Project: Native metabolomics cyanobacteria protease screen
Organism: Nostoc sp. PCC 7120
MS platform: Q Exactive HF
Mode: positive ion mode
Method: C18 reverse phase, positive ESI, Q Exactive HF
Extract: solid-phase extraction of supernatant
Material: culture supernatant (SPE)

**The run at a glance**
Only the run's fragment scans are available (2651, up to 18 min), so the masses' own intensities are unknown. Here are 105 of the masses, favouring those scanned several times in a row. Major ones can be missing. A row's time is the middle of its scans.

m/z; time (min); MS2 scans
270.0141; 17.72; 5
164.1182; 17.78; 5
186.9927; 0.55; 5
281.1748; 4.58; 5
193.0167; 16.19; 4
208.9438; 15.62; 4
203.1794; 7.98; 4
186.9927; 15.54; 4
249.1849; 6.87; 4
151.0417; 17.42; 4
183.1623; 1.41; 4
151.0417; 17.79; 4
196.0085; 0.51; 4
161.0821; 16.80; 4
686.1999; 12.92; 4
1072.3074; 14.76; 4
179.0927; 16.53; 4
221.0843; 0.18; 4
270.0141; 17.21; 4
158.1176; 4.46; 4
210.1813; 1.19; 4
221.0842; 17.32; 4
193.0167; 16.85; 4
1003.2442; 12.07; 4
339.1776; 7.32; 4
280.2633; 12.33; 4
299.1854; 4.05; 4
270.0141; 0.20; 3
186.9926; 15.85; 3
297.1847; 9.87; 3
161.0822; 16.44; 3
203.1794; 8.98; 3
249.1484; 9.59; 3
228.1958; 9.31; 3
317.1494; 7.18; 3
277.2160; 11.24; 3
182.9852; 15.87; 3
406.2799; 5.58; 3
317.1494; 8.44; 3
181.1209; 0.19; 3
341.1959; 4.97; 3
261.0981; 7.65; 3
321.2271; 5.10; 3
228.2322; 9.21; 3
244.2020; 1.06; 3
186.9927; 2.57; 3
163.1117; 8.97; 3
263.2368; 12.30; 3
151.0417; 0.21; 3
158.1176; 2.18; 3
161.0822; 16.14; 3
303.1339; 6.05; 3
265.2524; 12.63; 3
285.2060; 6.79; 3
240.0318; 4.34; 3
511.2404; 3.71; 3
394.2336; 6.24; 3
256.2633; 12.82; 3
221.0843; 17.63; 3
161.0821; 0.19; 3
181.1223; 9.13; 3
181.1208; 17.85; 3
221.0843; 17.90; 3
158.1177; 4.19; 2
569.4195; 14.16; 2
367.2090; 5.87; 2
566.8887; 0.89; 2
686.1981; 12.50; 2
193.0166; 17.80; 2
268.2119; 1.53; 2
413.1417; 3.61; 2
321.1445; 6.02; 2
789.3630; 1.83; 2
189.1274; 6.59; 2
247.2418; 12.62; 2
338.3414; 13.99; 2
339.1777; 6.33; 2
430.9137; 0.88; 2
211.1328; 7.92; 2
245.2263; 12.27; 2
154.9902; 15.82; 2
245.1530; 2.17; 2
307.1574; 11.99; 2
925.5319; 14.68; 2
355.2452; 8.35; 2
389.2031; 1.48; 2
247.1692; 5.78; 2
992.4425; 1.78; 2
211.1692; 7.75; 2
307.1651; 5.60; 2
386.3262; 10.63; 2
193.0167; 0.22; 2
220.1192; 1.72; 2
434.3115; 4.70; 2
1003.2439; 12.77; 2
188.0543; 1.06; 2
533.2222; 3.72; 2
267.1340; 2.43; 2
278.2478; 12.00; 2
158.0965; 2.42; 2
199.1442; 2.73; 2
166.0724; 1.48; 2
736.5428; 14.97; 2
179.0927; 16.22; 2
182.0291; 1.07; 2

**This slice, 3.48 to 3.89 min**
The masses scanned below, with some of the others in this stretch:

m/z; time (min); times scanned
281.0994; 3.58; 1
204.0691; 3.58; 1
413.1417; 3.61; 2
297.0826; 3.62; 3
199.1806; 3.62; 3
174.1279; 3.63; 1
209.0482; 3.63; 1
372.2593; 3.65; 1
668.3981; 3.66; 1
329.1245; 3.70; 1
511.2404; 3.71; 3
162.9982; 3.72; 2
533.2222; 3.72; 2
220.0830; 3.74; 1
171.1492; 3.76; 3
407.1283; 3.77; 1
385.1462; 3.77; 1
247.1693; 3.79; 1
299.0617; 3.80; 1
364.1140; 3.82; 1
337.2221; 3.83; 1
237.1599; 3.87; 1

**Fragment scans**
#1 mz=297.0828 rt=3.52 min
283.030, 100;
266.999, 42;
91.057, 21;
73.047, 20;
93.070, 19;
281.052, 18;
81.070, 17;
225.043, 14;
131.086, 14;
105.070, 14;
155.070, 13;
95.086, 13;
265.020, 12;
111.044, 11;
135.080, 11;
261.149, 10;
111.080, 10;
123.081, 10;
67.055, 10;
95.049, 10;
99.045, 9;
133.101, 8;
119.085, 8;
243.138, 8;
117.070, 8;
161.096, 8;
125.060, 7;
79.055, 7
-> By mass alone: 161.096 C11H13O+, 155.070 C8H11O3+, 125.060 C7H9O2+, 117.070 C9H9+, 111.080 C7H11O+, 111.044 C6H7O2+, 105.070 C8H9+, 99.045 C5H7O2+, 95.086 C7H11+, 95.049 C6H7O+, 93.070 C7H9+, 81.070 C6H9+, 79.055 C6H7+.

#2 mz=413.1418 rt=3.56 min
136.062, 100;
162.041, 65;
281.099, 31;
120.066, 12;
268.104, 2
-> N6-Threonylcarbamoyladenosine, C15H20N6O8, [M+H]+, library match (level 2). SMILES CC(O)C(NC(=O)Nc1ncnc2c1ncn2C1OC(CO)C(O)C1O)C(=O)O.
Fragment ions:
- 281.099: C10H13N6O4+ from *n1cnc2c(NC(=O)NC(C(=O)O)C(C)O)ncnc21
- 162.041: C6H4N5O+
- 136.062: C5H6N5+ protonated adenine
- 120.066: C4H10NO3+ from *NC(C(=O)O)C(C)O

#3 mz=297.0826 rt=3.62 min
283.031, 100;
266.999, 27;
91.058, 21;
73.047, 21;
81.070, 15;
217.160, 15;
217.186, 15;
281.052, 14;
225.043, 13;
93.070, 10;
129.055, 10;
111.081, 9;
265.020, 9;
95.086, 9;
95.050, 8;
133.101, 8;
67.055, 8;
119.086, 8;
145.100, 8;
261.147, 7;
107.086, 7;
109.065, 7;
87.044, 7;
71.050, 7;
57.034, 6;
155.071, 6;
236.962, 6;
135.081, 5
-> By mass alone: 129.055 C6H9O3+, 95.086 C7H11+, 93.070 C7H9+, 87.044 C4H7O2+, 81.070 C6H9+.

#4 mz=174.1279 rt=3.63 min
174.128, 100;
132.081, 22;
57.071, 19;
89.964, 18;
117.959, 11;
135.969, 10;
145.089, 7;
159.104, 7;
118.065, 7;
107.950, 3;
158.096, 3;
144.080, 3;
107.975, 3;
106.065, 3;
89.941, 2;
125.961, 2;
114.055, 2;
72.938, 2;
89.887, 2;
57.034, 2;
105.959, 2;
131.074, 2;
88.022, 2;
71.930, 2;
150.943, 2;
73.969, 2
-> Tentatively 2,2,4-Trimethyl-1,2-dihydroquinoline, CC1=CC(C)(C)Nc2ccccc21 (C12H15N, [M+H]+). (p = 0.64).
Fragment ions:
- 174.128: C12H16N+ precursor
- 159.104: C11H13N+•
- 158.096: C11H12N+
- 145.089: C10H11N+•
- 144.080: C10H10N+
- 132.081: C9H10N+
- 118.065: C8H8N+
- 106.065: C7H8N+
- 57.071: C4H9+
Ranked candidates for C12H15N [M+H]+:
- 2,2,4-Trimethyl-1,2-dihydroquinoline, CC1=CC(C)(C)Nc2ccccc21: 64%
- 3-tert-butyl-1H-indole, CC(C)(C)c1c[nH]c2ccccc12: 6%
- 2-tert-butyl-3H-indole, CC(C)(C)C1=Nc2ccccc2C1: 4%
- something else: 26%

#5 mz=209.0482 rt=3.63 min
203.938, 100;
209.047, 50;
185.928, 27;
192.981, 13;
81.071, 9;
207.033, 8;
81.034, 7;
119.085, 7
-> Likely inorganic or metal-containing ion. (p = 0.80)

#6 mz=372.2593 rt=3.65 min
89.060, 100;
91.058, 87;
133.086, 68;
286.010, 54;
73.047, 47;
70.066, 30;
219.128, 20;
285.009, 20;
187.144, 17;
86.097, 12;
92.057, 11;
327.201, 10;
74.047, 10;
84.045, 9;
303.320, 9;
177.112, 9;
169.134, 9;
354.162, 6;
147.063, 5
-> By mass alone: 169.134 C9H17N2O+, 133.086 C6H13O3+, 89.060 C4H9O2+, 86.097 C5H12N+, 84.045 C4H6NO+, 70.066 C4H8N+.

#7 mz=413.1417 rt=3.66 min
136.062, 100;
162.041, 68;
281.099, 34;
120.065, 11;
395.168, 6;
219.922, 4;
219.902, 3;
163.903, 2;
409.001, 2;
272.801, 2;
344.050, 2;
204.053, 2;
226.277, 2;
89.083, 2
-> Likely N6-Threonylcarbamoyladenosine, CC(O)C(NC(=O)Nc1ncnc2c1ncn2C1OC(CO)C(O)C1O)C(=O)O (C15H20N6O8, [M+H]+). (p = 0.75).
Fragment ions:
- 136.062: C5H6N5+ protonated adenine
- 120.065: C4H10NO3+ from *NC(C(=O)O)C(C)O
Ranked candidates for C15H20N6O8 [M+H]+:
- N6-Threonylcarbamoyladenosine, CC(O)C(NC(=O)Nc1ncnc2c1ncn2C1OC(CO)C(O)C1O)C(=O)O: 75%
- something else: 25%

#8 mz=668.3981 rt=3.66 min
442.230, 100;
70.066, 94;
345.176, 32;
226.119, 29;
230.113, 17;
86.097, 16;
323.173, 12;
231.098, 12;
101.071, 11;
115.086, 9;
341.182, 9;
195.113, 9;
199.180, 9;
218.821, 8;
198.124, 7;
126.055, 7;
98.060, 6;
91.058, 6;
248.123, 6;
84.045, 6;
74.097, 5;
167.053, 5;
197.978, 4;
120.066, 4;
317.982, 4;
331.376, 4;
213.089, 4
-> Best ion formula, uncertain: C31H54N7O9+. (p = 0.56).
Fragment ions:
- 442.230: C19H32N5O7+
- 345.176: C12H23N7O5+•
- 341.182: C15H25N4O5+
- 323.173: C17H25NO5+•
- 231.098: C9H15N2O5+
- 230.113: C7H14N6O3+•
- 226.119: C10H16N3O3+
- 199.180: C11H23N2O+
- 198.124: C9H16N3O2+
- 195.113: C10H15N2O2+
- 126.055: C6H8NO2+
- 120.066: C4H10NO3+
- 115.086: C5H11N2O+
- 101.071: C4H9N2O+
- 98.060: C5H8NO+
- 86.097: C5H12N+
- 84.045: C4H6NO+
- 74.097: C4H12N+
- 70.066: C4H8N+

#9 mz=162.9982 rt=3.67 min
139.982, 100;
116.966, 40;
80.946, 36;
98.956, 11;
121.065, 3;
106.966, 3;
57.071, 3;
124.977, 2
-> Likely inorganic or metal-containing ion. (p = 0.80)

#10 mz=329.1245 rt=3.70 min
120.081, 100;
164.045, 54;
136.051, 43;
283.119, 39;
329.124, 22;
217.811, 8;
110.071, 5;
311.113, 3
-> Best ion formula, uncertain: C16H17N4O4+. (p = 0.73).
Fragment ions:
- 329.124: C16H17N4O4+ precursor
- 283.119: C15H15N4O2+
- 164.045: C7H6N3O2+
- 136.051: C6H6N3O+
- 120.081: C8H10N+
- 110.071: C5H8N3+

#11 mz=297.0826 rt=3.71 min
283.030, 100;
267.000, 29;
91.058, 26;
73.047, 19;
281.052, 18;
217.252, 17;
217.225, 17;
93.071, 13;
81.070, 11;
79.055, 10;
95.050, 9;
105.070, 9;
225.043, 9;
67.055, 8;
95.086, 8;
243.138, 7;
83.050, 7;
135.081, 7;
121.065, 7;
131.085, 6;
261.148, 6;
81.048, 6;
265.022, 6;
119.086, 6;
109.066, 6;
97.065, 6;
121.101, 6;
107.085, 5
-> By mass alone: 97.065 C6H9O+, 95.086 C7H11+, 95.050 C6H7O+, 83.050 C5H7O+, 81.070 C6H9+, 79.055 C6H7+, 67.055 C5H7+.

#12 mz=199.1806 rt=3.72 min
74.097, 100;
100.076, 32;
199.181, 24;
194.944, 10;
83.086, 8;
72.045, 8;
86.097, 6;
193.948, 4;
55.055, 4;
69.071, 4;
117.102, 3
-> Ion C11H23N2O+, likely [M+H]+ of C11H22N2O; structure open. (p = 0.95).
Fragment ions:
- 199.181: C11H23N2O+ precursor
- 100.076: C5H10NO+
- 86.097: C5H12N+
- 83.086: C6H11+
- 74.097: C4H12N+
- 72.045: C3H6NO+
Ranked candidates for C11H22N2O [M+H]+:
- 3-cyclohexyl-1,1-diethylurea, CCN(CC)C(=O)NC1CCCCC1: 20%
- something else: 80%

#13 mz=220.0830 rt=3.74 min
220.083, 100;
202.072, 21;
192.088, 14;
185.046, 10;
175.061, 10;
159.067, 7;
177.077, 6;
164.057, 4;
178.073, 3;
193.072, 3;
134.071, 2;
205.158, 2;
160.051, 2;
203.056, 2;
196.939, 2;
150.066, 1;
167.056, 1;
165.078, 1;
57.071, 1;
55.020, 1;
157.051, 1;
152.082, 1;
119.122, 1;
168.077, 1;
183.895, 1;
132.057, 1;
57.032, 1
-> [M+H]+ of C9H9N5O2; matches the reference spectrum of CCC(=O)c1cnc2[nH]c(N)nc(=O)c2n1.
Fragment ions:
- 220.083: C9H10N5O2+ precursor
- 203.056: C9H7N4O2+
- 202.072: C9H8N5O+
- 193.072: C8H9N4O2+
- 192.088: C8H10N5O+
- 185.046: C9H5N4O+
- 178.073: C7H8N5O+
- 177.077: C8H9N4O+
- 175.061: C8H7N4O+
- 165.078: C7H9N4O+
- 164.057: C6H6N5O+ from *c1cnc2[nH]c(N)nc(=O)c2n1
- 160.051: C8H6N3O+
- 159.067: C8H7N4+
- 157.051: C8H5N4+
- 152.082: C7H10N3O+
- 150.066: C7H8N3O+
- 134.071: C7H8N3+
- 132.057: C7H6N3+

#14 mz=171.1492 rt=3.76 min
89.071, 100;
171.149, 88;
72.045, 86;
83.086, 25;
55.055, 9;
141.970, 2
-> Ion C9H19N2O+, likely [M+H]+ of C9H18N2O; structure open. (p = 0.91).
Fragment ions:
- 171.149: C9H19N2O+ precursor
- 89.071: C3H9N2O+
- 83.086: C6H11+
- 72.045: C3H6NO+
- 55.055: C4H7+
Ranked candidates for C9H18N2O [M+H]+:
- 3-Cyclohexyl-1,1-dimethylurea, CN(C)C(=O)NC1CCCCC1: 28%
- something else: 72%

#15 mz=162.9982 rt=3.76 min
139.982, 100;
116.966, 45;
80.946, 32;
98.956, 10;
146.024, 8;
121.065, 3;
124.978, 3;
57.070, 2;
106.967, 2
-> Likely inorganic or metal-containing ion. (p = 0.80)

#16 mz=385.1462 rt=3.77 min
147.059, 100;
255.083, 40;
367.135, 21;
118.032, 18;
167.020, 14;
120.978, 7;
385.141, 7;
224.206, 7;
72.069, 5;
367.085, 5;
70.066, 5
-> Ranked ion formulas (unconfirmed): C16H26N4O3PS+, score 0.11.

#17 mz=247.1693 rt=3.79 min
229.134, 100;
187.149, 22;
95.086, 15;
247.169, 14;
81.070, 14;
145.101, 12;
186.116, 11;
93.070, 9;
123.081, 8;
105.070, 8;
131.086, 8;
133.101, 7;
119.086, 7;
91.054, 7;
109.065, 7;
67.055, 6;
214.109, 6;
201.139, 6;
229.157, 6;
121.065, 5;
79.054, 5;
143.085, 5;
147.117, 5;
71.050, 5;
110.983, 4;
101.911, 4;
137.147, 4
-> The ion is C16H23O2+. Some main peaks are unassigned, so the spectrum may be mixed.

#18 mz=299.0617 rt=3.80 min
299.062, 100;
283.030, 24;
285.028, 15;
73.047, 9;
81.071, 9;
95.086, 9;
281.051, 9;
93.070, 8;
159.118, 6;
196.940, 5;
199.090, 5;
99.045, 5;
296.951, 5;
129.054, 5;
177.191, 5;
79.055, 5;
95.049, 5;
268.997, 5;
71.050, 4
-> Losses from the precursor: H2O to 281.051. By mass alone: 95.086 C7H11+, 95.049 C6H7O+, 93.070 C7H9+, 81.071 C6H9+, 79.055 C6H7+, 71.050 C4H7O+.

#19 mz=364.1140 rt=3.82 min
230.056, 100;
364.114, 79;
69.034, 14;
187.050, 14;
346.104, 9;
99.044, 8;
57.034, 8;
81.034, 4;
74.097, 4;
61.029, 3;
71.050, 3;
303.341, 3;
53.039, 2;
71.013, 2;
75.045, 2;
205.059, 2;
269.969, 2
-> Likely 8-Hydroxy-5-deazaflavin, O=c1ccc2cc3c(=O)[nH]c(=O)[nH]c3n(CC(O)C(O)C(O)CO)c-2c1 (C16H17N3O7, [M+H]+). (p = 0.77).
Fragment ions:
- 364.114: C16H18N3O7+ precursor
- 346.104: C16H16N3O6+
- 230.056: C11H8N3O3+ from *n1c2cc(=O)ccc-2cc2c(=O)[nH]c(=O)[nH]c21
- 187.050: C10H7N2O2+
- 99.044: C5H7O2+
- 81.034: C5H5O+
- 74.097: C4H12N+
- 69.034: C4H5O+
- 57.034: C3H5O+
Ranked candidates for C16H17N3O7 [M+H]+:
- 8-Hydroxy-5-deazaflavin, O=c1ccc2cc3c(=O)[nH]c(=O)[nH]c3n(CC(O)C(O)C(O)CO)c-2c1: 77%
- something else: 23%

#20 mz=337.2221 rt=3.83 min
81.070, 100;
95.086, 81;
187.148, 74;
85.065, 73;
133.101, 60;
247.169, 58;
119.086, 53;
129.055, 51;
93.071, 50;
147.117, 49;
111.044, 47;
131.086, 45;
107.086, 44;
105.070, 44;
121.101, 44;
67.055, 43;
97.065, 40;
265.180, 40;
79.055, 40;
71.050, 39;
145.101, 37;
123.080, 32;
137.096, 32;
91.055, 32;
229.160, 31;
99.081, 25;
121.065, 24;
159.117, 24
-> Ranked ion formulas (unconfirmed): C16H33O7+, score 0.86. The first would be C16H32O7 as [M+H]+. If C16H33O7+: assigned ions: 265.180 C16H25O3+, 247.169 C16H23O2+, 187.148 C14H19+, 159.117 C12H15+, 147.117 C11H15+, 145.101 C11H13+, 137.096 C9H13O+, 133.101 C10H13+, 131.086 C10H11+, 129.055 C6H9O3+, 123.080 C8H11O+, 121.101 C9H13+, 121.065 C8H9O+, 119.086 C9H11+, 111.044 C6H7O2+, 107.086 C8H11+, 105.070 C8H9+, 99.081 C6H11O+, 97.065 C6H9O+, 95.086 C7H11+, 93.071 C7H9+, 91.055 C7H7+, 85.065 C5H9O+, 81.070 C6H9+, 79.055 C6H7+, 71.050 C4H7O+, 67.055 C5H7+.

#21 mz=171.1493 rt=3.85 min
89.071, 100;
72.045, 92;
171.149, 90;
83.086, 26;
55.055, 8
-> Ion C9H19N2O+, likely [M+H]+ of C9H18N2O; structure open. (p = 0.91).
Fragment ions:
- 171.149: C9H19N2O+ precursor
- 89.071: C3H9N2O+
- 83.086: C6H11+
- 72.045: C3H6NO+
- 55.055: C4H7+
Ranked candidates for C9H18N2O [M+H]+:
- 3-Cyclohexyl-1,1-dimethylurea, CN(C)C(=O)NC1CCCCC1: 28%
- something else: 72%

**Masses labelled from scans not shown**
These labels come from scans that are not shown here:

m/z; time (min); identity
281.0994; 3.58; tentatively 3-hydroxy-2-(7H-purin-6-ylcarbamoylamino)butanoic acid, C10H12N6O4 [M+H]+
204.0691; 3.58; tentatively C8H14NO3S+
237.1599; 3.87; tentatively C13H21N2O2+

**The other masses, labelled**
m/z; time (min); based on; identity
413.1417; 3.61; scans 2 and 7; putatively N6-Threonylcarbamoyladenosine, C15H20N6O8 [M+H]+
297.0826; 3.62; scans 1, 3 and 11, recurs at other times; not assigned (perhaps background, or a peak's tail)
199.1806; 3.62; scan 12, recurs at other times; probably C11H22N2O [M+H]+ (perhaps background, or a peak's tail)
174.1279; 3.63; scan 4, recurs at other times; tentatively 2,2,4-Trimethyl-1,2-dihydroquinoline, C12H15N [M+H]+, usually a lab contaminant (perhaps background, or a peak's tail)
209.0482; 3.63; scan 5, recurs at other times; probably an inorganic or metal-containing ion (perhaps background, or a peak's tail)
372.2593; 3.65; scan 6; not assigned
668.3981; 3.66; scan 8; tentatively C31H54N7O9+
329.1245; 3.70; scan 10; tentatively C16H17N4O4+
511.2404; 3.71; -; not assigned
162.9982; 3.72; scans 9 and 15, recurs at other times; probably an inorganic or metal-containing ion (perhaps background, or a peak's tail)
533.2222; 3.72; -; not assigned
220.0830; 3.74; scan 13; putatively CCC(=O)c1cnc2[nH]c(N)nc(=O)c2n1, C9H9N5O2 [M+H]+
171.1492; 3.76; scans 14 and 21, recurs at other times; probably C9H18N2O [M+H]+ (perhaps background, or a peak's tail)
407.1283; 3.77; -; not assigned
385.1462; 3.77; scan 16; not assigned
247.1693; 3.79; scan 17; probably C16H23O2+ (the spectrum may be mixed)
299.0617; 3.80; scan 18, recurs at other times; not assigned (perhaps background, or a peak's tail)
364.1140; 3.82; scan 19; likely 8-Hydroxy-5-deazaflavin, C16H17N3O7 [M+H]+
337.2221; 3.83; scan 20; not assigned